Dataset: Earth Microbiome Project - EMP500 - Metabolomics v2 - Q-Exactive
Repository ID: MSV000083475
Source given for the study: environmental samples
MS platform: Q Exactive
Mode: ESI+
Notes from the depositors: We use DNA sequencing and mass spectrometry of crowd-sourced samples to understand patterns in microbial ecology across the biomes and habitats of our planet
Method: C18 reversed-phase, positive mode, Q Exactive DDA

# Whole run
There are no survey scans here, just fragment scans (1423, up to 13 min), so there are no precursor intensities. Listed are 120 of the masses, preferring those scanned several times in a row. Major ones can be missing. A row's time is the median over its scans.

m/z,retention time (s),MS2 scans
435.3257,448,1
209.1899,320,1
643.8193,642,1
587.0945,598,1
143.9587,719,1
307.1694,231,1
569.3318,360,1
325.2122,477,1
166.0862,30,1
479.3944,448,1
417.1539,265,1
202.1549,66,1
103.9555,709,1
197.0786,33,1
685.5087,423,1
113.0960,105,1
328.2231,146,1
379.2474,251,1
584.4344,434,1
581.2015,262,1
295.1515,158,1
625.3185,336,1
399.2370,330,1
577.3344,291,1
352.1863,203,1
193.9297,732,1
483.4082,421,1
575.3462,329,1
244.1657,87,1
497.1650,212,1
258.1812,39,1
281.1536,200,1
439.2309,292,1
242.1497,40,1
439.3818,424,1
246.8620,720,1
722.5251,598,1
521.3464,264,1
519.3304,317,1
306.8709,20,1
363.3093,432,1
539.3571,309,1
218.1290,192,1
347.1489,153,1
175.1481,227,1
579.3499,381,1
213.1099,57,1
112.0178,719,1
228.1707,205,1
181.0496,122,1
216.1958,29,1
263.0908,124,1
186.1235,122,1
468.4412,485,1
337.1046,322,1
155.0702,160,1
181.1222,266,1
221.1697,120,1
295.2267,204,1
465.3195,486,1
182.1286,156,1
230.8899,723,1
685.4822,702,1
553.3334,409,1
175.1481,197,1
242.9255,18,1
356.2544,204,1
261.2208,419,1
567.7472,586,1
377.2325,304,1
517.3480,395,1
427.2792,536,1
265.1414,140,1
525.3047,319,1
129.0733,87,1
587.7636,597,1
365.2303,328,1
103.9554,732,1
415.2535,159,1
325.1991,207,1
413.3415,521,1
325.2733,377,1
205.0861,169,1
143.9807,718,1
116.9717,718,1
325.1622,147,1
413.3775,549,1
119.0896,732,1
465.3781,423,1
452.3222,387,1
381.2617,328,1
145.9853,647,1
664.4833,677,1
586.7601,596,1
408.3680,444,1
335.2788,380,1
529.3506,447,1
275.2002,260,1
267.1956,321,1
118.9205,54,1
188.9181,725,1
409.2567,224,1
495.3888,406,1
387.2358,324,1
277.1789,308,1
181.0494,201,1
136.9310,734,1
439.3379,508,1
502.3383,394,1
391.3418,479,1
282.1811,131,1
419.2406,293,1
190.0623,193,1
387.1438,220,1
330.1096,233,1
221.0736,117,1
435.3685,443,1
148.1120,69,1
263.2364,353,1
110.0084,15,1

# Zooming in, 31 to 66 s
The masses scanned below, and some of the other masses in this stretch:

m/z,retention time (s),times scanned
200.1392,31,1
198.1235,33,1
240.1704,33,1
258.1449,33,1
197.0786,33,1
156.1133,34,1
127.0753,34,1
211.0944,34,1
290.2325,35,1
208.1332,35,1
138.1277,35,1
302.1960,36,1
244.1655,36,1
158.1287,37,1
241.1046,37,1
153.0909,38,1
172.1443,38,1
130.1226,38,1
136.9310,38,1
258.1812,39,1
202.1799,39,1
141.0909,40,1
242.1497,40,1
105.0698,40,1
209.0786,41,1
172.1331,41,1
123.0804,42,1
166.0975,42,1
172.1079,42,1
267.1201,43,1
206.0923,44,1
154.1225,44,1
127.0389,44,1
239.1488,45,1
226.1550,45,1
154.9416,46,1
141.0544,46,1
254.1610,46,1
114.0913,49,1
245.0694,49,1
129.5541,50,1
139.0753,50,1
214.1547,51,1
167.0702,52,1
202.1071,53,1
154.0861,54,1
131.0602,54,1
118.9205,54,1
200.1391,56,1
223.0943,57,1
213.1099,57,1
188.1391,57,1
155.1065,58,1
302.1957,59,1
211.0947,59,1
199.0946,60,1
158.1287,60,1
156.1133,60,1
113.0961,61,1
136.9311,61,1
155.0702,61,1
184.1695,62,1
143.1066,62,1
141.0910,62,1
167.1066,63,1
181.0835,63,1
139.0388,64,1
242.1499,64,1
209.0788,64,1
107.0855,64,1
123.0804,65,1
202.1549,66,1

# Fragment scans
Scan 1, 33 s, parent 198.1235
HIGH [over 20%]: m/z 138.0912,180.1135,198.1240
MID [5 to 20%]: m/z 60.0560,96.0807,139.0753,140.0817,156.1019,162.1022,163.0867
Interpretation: Ion formula C9H16N3O2+; adduct and structure open.
Peak assignments:
  96.0807 C6H10N+ loss of C3H6N2O2
  138.0912 C8H12NO+ loss of CH4N2O
  139.0753 C8H11O2+ loss of CH5N3
  140.0817 C6H10N3O+ loss of C3H6O
  156.1019 C8H14NO2+ loss of CH2N2
  162.1022 C9H12N3+ loss of 2 H2O
  163.0867 C9H11N2O+ loss of H2O + NH3
  180.1135 C9H14N3O+ loss of H2O
  198.1240 precursor

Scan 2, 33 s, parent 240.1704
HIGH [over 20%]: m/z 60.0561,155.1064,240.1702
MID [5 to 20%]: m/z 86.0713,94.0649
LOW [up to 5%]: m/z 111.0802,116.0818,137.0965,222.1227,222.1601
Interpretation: Ion formula C12H22N3O2+; adduct and structure open.
Peak assignments:
  86.0713 C3H8N3+ loss of C9H14O2
  94.0649 C6H8N+ loss of C6H14N2O2
  111.0802 C7H11O+ loss of C5H11N3O
  116.0818 C4H10N3O+ loss of C8H12O
  137.0965 C9H13O+ loss of C3H9N3O
  155.1064 C9H15O2+ loss of C3H7N3
  222.1601 C12H20N3O+ loss of H2O
  240.1702 precursor

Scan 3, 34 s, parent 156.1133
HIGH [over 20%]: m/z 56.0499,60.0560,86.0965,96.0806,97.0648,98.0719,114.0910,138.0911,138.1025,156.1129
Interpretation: Ion formula C7H14N3O+; adduct and structure open.
Peak assignments:
  56.0499 C3H6N+ loss of C4H8N2O
  86.0965 C5H12N+ loss of C2H2N2O
  96.0806 C6H10N+ loss of CH4N2O
  97.0648 C6H9O+ loss of CH5N3
  98.0719 C4H8N3+ loss of C3H6O
  114.0910 C6H12NO+ loss of CH2N2
  138.1025 C7H12N3+ loss of H2O
  156.1129 precursor

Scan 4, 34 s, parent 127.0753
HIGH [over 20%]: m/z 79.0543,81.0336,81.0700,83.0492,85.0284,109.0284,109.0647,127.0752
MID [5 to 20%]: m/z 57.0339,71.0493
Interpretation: Ion formula C7H11O2+; adduct and structure open.
Peak assignments:
  57.0339 C3H5O+ loss of C4H6O
  71.0493 C4H7O+ loss of C3H4O
  79.0543 C6H7+ loss of CH4O2
  81.0336 C5H5O+ loss of C2H6O
  81.0700 C6H9+ loss of CH2O2
  83.0492 C5H7O+ loss of C2H4O
  85.0284 C4H5O2+ loss of C3H6
  109.0647 C7H9O+ loss of H2O
  127.0752 precursor

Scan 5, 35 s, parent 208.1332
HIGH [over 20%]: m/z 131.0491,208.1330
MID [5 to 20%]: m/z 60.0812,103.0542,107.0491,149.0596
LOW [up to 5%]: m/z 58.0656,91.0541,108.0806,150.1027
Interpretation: Ion formula C12H18NO2+; adduct and structure open.
Peak assignments:
  58.0656 C3H8N+ loss of C9H10O2
  60.0812 C3H10N+ loss of C9H8O2
  91.0541 C7H7+ loss of C5H11NO2
  103.0542 C8H7+ loss of C4H11NO2
  107.0491 C7H7O+ loss of C5H11NO
  108.0806 C7H10N+ loss of C5H8O2
  131.0491 C9H7O+
  149.0596 C9H9O2+ loss of C3H9N
  208.1330 precursor

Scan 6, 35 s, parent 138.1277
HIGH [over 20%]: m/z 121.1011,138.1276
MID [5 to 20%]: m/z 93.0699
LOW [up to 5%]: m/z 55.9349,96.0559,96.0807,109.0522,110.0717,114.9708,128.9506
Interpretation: Ion formula C9H16N+; adduct and structure open.
Peak assignments:
  93.0699 C7H9+ loss of C2H7N
  96.0807 C6H10N+ loss of C3H6
  121.1011 C9H13+ loss of NH3
  138.1276 precursor

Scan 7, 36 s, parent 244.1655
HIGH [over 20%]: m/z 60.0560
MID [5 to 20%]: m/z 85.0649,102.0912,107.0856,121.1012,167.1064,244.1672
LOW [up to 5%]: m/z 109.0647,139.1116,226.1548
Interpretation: Tentative composition C11H22N3O3+.
Peak assignments:
  85.0649 C5H9O+ loss of C6H13N3O2
  102.0912 C5H12NO+ loss of C6H10N2O2
  107.0856 C8H11+ loss of C3H11N3O3
  109.0647 C7H9O+ loss of C4H13N3O2
  121.1012 C9H13+ loss of C2H9N3O3
  139.1116 C9H15O+ loss of C2H7N3O2
  167.1064 C10H15O2+ loss of CH7N3O
  244.1672 precursor

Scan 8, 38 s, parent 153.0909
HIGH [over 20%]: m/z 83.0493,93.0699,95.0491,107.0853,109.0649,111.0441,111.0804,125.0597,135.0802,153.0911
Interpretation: Ion formula C9H13O2+; adduct and structure open.
Peak assignments:
  83.0493 C5H7O+ loss of C4H6O
  93.0699 C7H9+ loss of C2H4O2
  95.0491 C6H7O+ loss of C3H6O
  107.0853 C8H11+ loss of CH2O2
  109.0649 C7H9O+ loss of C2H4O
  111.0441 C6H7O2+ loss of C3H6
  111.0804 C7H11O+ loss of C2H2O
  125.0597 C7H9O2+ loss of C2H4
  135.0802 C9H11O+ loss of H2O
  153.0911 precursor

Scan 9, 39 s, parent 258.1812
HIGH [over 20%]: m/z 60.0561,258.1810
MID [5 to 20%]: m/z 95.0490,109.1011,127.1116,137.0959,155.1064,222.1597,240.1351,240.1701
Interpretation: Tentative composition C12H24N3O3+.
Peak assignments:
  95.0490 C6H7O+ loss of C6H17N3O2
  109.1011 C8H13+ loss of C4H11N3O3
  127.1116 C8H15O+ loss of C4H9N3O2
  137.0959 C9H13O+ loss of C3H11N3O2
  155.1064 C9H15O2+ loss of C3H9N3O
  222.1597 C12H20N3O+ loss of 2 H2O
  240.1701 C12H22N3O2+ loss of H2O
  258.1810 precursor

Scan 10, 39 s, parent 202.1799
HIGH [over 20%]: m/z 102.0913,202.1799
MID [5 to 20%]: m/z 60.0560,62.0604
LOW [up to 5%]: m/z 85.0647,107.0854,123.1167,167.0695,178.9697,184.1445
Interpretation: Tentative: 4-Hydroxy-1-(2-hydroxyethyl)-2,2,6,6-tetramethylpiperidine (C11H23NO2, [M+H]+), C1(C)(C)CC(O)CC(C)(C)N1CCO, or a close isomer.
Peak assignments:
  62.0604 C2H8NO+ loss of C9H16O
  85.0647 C5H9O+ loss of C6H15NO
  102.0913 C5H12NO+ loss of C6H12O
  123.1167 C9H15+
  202.1799 precursor

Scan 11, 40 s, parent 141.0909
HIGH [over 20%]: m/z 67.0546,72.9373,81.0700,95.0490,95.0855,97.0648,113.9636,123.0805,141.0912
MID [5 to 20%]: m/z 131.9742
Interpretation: Ion formula C8H13O2+; adduct and structure open.
Peak assignments:
  67.0546 C5H7+ loss of C3H6O2
  81.0700 C6H9+ loss of C2H4O2
  95.0490 C6H7O+ loss of C2H6O
  95.0855 C7H11+ loss of CH2O2
  97.0648 C6H9O+ loss of C2H4O
  123.0805 C8H11O+ loss of H2O
  141.0912 precursor

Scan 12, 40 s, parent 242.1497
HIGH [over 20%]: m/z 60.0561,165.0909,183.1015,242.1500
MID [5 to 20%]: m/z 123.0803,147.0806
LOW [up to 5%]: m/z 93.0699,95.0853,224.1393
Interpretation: Ion C11H20N3O3+, likely [M+H]+ of C11H19N3O3; structure open.
Peak assignments:
  123.0803 C8H11O+ loss of C3H9N3O2
  147.0806 C10H11O+
  165.0909 C10H13O2+ loss of CH7N3O
  183.1015 C10H15O3+ loss of CH5N3
  242.1500 precursor

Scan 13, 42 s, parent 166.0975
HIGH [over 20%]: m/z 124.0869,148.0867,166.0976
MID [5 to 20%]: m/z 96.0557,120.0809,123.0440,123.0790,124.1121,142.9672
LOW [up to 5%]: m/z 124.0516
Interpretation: Ion C8H12N3O+, likely [M+H]+ of C8H11N3O; structure open.
Structure candidates for C8H11N3O [M+H]+, most likely first:
  N-(2,4-diaminophenyl)acetamide, CC(=O)Nc1ccc(N)cc1N (0.09)
  CC(=O)Nc1cc(C)cc(N)n1 (in silico) (0.06)
  CC(=O)Nc1c(N)cccc1N (in silico) (0.04)
  CC(=O)Nc1nc(N)ccc1C (in silico) (0.03)
  not listed (0.78)
Peak assignments:
  96.0557 C4H6N3+ loss of C4H6O
  123.0790 C6H9N3+•
  124.0869 C6H10N3+ loss of C2H2O
  148.0867 C8H10N3+ loss of H2O
  166.0976 precursor

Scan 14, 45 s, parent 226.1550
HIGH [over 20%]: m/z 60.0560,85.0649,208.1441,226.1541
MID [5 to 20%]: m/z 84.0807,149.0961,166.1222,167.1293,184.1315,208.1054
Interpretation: Ion C11H20N3O2+, likely [M+H]+ of C11H19N3O2; structure open.
Structure candidates for C11H19N3O2 [M+H]+, most likely first:
  C=CCCC(=O)NC(=N)NC(=O)CC(C)C (0.50)
  not listed (0.50)
Peak assignments:
  84.0807 C5H10N+ loss of C6H10N2O2
  85.0649 C5H9O+ loss of C6H11N3O
  149.0961 C10H13O+ loss of CH7N3O
  166.1222 C10H16NO+ loss of CH4N2O
  208.1441 C11H18N3O+ loss of H2O
  226.1541 precursor

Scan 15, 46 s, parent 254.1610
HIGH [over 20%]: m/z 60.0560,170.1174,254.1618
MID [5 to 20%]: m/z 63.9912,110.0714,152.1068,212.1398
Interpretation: Ion formula C11H20N5O2+; adduct and structure open. This ion alone may not settle the call.
Peak assignments:
  110.0714 C5H8N3+ loss of C6H12N2O2
  152.1068 C9H14NO+ loss of C2H6N4O
  170.1174 C9H16NO2+ loss of C2H4N4
  212.1398 C10H18N3O2+ loss of CH2N2
  254.1618 precursor

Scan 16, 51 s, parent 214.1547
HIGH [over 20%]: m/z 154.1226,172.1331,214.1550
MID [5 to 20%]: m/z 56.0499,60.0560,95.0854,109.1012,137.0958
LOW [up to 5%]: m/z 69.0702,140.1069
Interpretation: Ion formula C10H20N3O2+; adduct and structure open.
Peak assignments:
  56.0499 C3H6N+ loss of C7H14N2O2
  69.0702 C5H9+ loss of C5H11N3O2
  95.0854 C7H11+ loss of C3H9N3O2
  109.1012 C8H13+ loss of C2H7N3O2
  137.0958 C9H13O+ loss of CH7N3O
  140.1069 C8H14NO+ loss of C2H6N2O
  154.1226 C9H16NO+ loss of CH4N2O
  172.1331 C9H18NO2+ loss of CH2N2
  214.1550 precursor

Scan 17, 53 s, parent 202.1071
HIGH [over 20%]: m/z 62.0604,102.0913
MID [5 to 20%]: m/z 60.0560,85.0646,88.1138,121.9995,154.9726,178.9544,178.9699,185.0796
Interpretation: Tentative composition C9H16NO4+.
Peak assignments:
  62.0604 C2H8NO+ loss of C7H8O3
  85.0646 C5H9O+ loss of C4H7NO3
  102.0913 C5H12NO+ loss of C4H4O3

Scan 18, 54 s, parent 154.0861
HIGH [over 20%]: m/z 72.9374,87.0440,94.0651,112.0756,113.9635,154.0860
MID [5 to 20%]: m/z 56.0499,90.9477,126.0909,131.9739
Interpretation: Ion formula C8H12NO2+; adduct and structure open.
Peak assignments:
  56.0499 C3H6N+ loss of C5H6O2
  87.0440 C4H7O2+ loss of C4H5N
  94.0651 C6H8N+ loss of C2H4O2
  112.0756 C6H10NO+ loss of C2H2O
  126.0909 C7H12NO+ loss of CO
  154.0860 precursor

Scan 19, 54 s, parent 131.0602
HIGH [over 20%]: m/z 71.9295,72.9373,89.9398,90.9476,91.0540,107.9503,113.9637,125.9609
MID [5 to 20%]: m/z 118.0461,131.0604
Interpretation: Ion formula C8H7N2+; adduct and structure open. A better scan would help confirm this. Some main peaks are unassigned, so the spectrum may be mixed.

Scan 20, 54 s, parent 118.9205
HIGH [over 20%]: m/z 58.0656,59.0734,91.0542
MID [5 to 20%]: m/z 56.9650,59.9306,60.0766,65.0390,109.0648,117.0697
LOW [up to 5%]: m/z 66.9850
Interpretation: No annotation.

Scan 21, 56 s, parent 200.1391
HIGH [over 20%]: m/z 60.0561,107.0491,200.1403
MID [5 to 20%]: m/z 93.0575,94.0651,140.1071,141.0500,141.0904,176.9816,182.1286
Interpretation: Ion C9H18N3O2+, likely [M+H]+ of C9H17N3O2; structure open.
Peak assignments:
  93.0575 C6H7N+•
  94.0651 C6H8N+ loss of C3H10N2O2
  107.0491 C7H7O+
  140.1071 C8H14NO+ loss of CH4N2O
  141.0904 C8H13O2+ loss of CH5N3
  182.1286 C9H16N3O+ loss of H2O
  200.1403 precursor

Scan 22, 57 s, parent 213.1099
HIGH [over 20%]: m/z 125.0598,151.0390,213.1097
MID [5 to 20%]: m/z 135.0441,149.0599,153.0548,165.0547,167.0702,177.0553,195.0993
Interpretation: Tentative composition C9H18NaO4+. The call may need more than this one scan.

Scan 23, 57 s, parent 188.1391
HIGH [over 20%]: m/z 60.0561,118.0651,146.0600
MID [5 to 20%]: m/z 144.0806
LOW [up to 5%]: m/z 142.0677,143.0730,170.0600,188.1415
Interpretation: Tentative composition C8H18N3O2+. This ion alone may not settle the call. Some main peaks are unassigned, so the spectrum may be mixed.

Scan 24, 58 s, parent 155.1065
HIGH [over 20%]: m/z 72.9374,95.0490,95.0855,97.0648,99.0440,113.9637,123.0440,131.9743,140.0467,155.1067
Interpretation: Ion C9H15O2+, likely [M+H]+ of C9H14O2; structure open.
Peak assignments:
  95.0490 C6H7O+ loss of C3H8O
  95.0855 C7H11+ loss of C2H4O2
  97.0648 C6H9O+ loss of C3H6O
  99.0440 C5H7O2+ loss of C4H8
  155.1067 precursor

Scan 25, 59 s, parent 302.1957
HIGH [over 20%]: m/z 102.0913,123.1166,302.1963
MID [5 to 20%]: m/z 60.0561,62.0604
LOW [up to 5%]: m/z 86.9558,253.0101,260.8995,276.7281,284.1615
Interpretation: Ion C15H28NO5+, likely [M+H]+ of C15H27NO5; structure open.
Structure candidates for C15H27NO5 [M+H]+, most likely first:
  CC1(C)CC(OC(=O)CCC(=O)O)CC(C)(C)N1CCO (0.58)
  not listed (0.42)
Peak assignments:
  102.0913 C5H12NO+
  123.1166 C9H15+ loss of C6H13NO5
  302.1963 precursor

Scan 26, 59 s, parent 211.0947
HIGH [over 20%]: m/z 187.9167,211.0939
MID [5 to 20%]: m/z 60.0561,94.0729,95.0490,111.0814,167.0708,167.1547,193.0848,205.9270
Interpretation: Precursor loses H2O to 193.0848. By mass alone: 95.0490 C6H7O+.

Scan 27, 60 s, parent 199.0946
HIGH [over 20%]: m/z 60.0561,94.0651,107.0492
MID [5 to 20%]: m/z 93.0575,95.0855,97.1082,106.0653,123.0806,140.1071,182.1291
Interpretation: By mass alone: 123.0806 C8H11O+, 107.0492 C7H7O+, 106.0653 C7H8N+, 95.0855 C7H11+, 94.0651 C6H8N+.

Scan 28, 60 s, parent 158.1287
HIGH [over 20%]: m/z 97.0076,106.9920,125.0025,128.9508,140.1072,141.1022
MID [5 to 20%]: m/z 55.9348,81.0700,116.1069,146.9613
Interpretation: Tentative composition C7H16N3O+. Some main peaks are unassigned, so the spectrum may be mixed.

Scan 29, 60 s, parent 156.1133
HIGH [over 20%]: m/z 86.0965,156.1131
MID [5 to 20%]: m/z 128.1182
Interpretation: Ion C7H14N3O+, likely [M+H]+ of C7H13N3O; structure open.
Structure candidates for C7H13N3O [M+H]+, most likely first:
  2-amino-4-butyl-1,4-dihydroimidazol-5-one, CCCCC1N=C(N)NC1=O (0.15)
  2-amino-4,4-diethyl-1H-imidazol-5-one, CCC1(CC)N=C(N)NC1=O (0.10)
  2-amino-4-(2-methylpropyl)-1,4-dihydroimidazol-5-one, CC(C)CC1N=C(N)NC1=O (0.05)
  not listed (0.70)
Peak assignments:
  86.0965 C5H12N+ loss of C2H2N2O
  128.1182 C6H14N3+ loss of CO
  156.1131 precursor

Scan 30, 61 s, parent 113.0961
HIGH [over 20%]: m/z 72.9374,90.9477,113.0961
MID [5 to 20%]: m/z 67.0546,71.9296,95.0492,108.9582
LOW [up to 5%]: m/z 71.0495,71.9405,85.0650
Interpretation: Tentative composition C7H13O+. Some main peaks are unassigned, so the spectrum may be mixed.

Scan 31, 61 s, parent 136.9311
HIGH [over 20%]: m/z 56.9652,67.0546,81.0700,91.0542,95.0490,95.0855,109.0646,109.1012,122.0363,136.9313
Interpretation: Precursor loses HPO3 to 56.9652.

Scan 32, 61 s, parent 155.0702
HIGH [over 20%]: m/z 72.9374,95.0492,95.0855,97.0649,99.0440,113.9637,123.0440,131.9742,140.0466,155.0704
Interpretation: Precursor loses CH4O to 123.0440, C2H4O2 to 95.0492. By mass alone: 123.0440 C7H7O2+, 99.0440 C5H7O2+, 97.0649 C6H9O+, 95.0855 C7H11+, 95.0492 C6H7O+.

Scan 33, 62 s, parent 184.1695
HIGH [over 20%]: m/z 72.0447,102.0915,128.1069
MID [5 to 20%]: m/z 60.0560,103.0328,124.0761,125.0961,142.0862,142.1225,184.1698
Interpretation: Ion C11H22NO+, likely [M+H]+ of C11H21NO; structure open.
Peak assignments:
  72.0447 C3H6NO+ loss of C8H16
  102.0915 C5H12NO+ loss of C6H10
  125.0961 C8H13O+ loss of C3H9N
  128.1069 C7H14NO+ loss of C4H8
  142.1225 C8H16NO+ loss of C3H6
  184.1698 precursor

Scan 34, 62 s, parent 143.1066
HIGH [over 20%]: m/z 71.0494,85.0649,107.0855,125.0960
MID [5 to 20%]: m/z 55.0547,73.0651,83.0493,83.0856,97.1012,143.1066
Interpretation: Ion formula C8H15O2+; adduct and structure open.
Peak assignments:
  55.0547 C4H7+ loss of C4H8O2
  71.0494 C4H7O+ loss of C4H8O
  73.0651 C4H9O+ loss of C4H6O
  83.0493 C5H7O+ loss of C3H8O
  83.0856 C6H11+ loss of C2H4O2
  85.0649 C5H9O+ loss of C3H6O
  97.1012 C7H13+ loss of CH2O2
  107.0855 C8H11+ loss of 2 H2O
  125.0960 C8H13O+ loss of H2O
  143.1066 precursor

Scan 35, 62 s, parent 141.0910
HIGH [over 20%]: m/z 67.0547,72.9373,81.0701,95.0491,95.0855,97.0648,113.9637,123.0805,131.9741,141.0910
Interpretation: Ion formula C8H13O2+; adduct and structure open.
Structure candidates, most likely first:
  3-(oxan-2-yl)propanoic acid, O=C(O)CCC1CCCCO1 as [M+H-H2O]+ (0.21)
  Dimedone, CC1(C)CC(=O)CC(=O)C1 as [M+H]+ (0.10)
  5-(1-hydroxy-2-methylpropyl)oxolan-2-one, CC(C)C(O)C1CCC(=O)O1 as [M+H-H2O]+ (0.06)
  not listed (0.63)
Peak assignments:
  67.0547 C5H7+ loss of C3H6O2
  81.0701 C6H9+ loss of C2H4O2
  95.0491 C6H7O+ loss of C2H6O
  95.0855 C7H11+ loss of CH2O2
  97.0648 C6H9O+ loss of C2H4O
  123.0805 C8H11O+ loss of H2O
  141.0910 precursor

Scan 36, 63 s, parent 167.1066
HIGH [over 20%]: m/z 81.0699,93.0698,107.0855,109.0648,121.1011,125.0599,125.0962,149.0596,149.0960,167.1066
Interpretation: Ion formula C10H15O2+; adduct and structure open.
Peak assignments:
  81.0699 C6H9+ loss of C4H6O2
  93.0698 C7H9+ loss of C3H6O2
  107.0855 C8H11+ loss of C2H4O2
  109.0648 C7H9O+ loss of C3H6O
  121.1011 C9H13+ loss of CH2O2
  125.0599 C7H9O2+ loss of C3H6
  125.0962 C8H13O+ loss of C2H2O
  149.0960 C10H13O+ loss of H2O
  167.1066 precursor

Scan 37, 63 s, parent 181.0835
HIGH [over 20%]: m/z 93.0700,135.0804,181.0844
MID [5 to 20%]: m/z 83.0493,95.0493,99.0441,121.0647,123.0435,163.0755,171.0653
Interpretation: Ion formula C10H13O3+; adduct and structure open.
Peak assignments:
  83.0493 C5H7O+ loss of C5H6O2
  93.0700 C7H9+ loss of C3H4O3
  95.0493 C6H7O+ loss of C4H6O2
  99.0441 C5H7O2+ loss of C5H6O
  121.0647 C8H9O+ loss of C2H4O2
  123.0435 C7H7O2+ loss of C3H6O
  135.0804 C9H11O+ loss of CH2O2
  163.0755 C10H11O2+ loss of H2O
  181.0844 precursor

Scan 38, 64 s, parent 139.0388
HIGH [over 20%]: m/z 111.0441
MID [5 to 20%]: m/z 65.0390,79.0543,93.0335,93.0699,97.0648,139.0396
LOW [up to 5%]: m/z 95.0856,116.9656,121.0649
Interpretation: Ion C7H7O3+, likely [M+H]+ of C7H6O3; structure open.
Structure candidates for C7H6O3 [M+H]+, most likely first:
  3,4-Dihydroxybenzaldehyde, O=Cc1ccc(O)c(O)c1 (0.38)
  2,5-Dihydroxybenzaldehyde, O=Cc1cc(O)ccc1O (0.11)
  2,3-Dihydroxybenzaldehyde, O=Cc1cccc(O)c1O (0.10)
  3,5-Dihydroxybenzaldehyde, O=Cc1cc(O)cc(O)c1 (0.04)
  not listed (0.37)
Peak assignments:
  65.0390 C5H5+ loss of C2H2O3
  93.0335 C6H5O+ loss of CH2O2
  111.0441 C6H7O2+ loss of CO
  139.0396 precursor

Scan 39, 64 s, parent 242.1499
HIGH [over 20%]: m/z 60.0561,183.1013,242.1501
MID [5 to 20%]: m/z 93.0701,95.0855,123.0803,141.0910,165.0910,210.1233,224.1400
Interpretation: Ion C11H20N3O3+, likely [M+H]+ of C11H19N3O3; structure open.
Peak assignments:
  93.0701 C7H9+ loss of C4H11N3O3
  95.0855 C7H11+ loss of C4H9N3O3
  123.0803 C8H11O+ loss of C3H9N3O2
  141.0910 C8H13O2+ loss of C3H7N3O
  165.0910 C10H13O2+ loss of CH7N3O
  183.1013 C10H15O3+ loss of CH5N3
  210.1233 C10H16N3O2+ loss of CH4O
  224.1400 C11H18N3O2+ loss of H2O
  242.1501 precursor

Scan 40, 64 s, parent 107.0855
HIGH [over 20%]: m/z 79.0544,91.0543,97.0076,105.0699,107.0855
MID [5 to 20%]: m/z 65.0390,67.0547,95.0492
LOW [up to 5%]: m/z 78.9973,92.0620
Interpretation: Ion formula C8H11+; adduct and structure open.
Peak assignments:
  65.0390 C5H5+ loss of C3H6
  67.0547 C5H7+ loss of C3H4
  79.0544 C6H7+ loss of C2H4
  91.0543 C7H7+ loss of CH4
  107.0855 precursor

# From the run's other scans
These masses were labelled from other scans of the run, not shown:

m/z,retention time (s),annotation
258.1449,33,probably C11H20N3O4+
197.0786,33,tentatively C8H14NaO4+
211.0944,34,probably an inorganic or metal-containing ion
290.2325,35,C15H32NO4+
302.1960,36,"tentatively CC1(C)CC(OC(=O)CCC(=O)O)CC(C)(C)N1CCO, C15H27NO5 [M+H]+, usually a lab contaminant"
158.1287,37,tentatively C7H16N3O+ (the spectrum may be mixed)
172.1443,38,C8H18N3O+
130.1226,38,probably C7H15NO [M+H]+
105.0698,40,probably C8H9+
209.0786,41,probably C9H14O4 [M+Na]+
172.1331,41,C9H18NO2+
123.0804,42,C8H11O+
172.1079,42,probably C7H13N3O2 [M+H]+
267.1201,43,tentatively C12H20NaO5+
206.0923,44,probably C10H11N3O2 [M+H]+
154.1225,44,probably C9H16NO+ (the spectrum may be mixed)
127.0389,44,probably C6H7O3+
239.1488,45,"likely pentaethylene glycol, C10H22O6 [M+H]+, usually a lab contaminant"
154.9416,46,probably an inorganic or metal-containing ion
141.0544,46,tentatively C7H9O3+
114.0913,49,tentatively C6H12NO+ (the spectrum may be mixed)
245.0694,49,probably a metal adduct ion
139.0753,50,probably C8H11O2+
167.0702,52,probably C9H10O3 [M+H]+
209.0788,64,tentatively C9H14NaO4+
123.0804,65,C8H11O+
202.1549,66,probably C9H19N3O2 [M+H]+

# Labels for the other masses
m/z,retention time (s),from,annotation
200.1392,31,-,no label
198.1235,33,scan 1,C9H16N3O2+
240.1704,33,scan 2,C12H22N3O2+
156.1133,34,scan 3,C7H14N3O+
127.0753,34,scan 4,C7H11O2+
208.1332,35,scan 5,C12H18NO2+
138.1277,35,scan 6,C9H16N+
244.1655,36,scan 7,tentatively C11H22N3O3+
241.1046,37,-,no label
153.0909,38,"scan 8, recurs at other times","C9H13O2+ (perhaps background, or a peak's tail)"
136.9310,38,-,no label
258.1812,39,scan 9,tentatively C12H24N3O3+
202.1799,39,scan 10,"tentatively 4-Hydroxy-1-(2-hydroxyethyl)-2,2,6,6-tetramethylpiperidine or an isomer, C11H23NO2 [M+H]+, usually a lab contaminant"
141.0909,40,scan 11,C8H13O2+
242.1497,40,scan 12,probably C11H19N3O3 [M+H]+
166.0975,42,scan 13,probably C8H11N3O [M+H]+
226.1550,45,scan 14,probably C11H19N3O2 [M+H]+
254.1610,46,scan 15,probably C11H20N5O2+
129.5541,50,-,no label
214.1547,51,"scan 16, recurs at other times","C10H20N3O2+ (perhaps background, or a peak's tail)"
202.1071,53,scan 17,tentatively C9H16NO4+
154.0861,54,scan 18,C8H12NO2+
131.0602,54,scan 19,probably C8H7N2+ (the spectrum may be mixed)
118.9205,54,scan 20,no label
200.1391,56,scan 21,probably C9H17N3O2 [M+H]+
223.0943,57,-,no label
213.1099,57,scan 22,tentatively C9H18NaO4+
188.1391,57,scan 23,tentatively C8H18N3O2+ (the spectrum may be mixed)
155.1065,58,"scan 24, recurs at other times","probably C9H14O2 [M+H]+ (perhaps background, or a peak's tail)"
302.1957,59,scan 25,probably C15H27NO5 [M+H]+
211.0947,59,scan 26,no label
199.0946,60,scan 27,no label
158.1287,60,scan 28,tentatively C7H16N3O+ (the spectrum may be mixed)
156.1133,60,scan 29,probably C7H13N3O [M+H]+
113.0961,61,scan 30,tentatively C7H13O+ (the spectrum may be mixed)
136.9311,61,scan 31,no label
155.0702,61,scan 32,no label
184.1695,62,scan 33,probably C11H21NO [M+H]+
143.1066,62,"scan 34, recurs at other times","C8H15O2+ (perhaps background, or a peak's tail)"
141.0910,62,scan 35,C8H13O2+
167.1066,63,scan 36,C10H15O2+
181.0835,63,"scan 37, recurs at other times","C10H13O3+ (perhaps background, or a peak's tail)"
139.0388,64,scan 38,probably C7H6O3 [M+H]+
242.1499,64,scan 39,probably C11H19N3O3 [M+H]+
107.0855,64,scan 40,C8H11+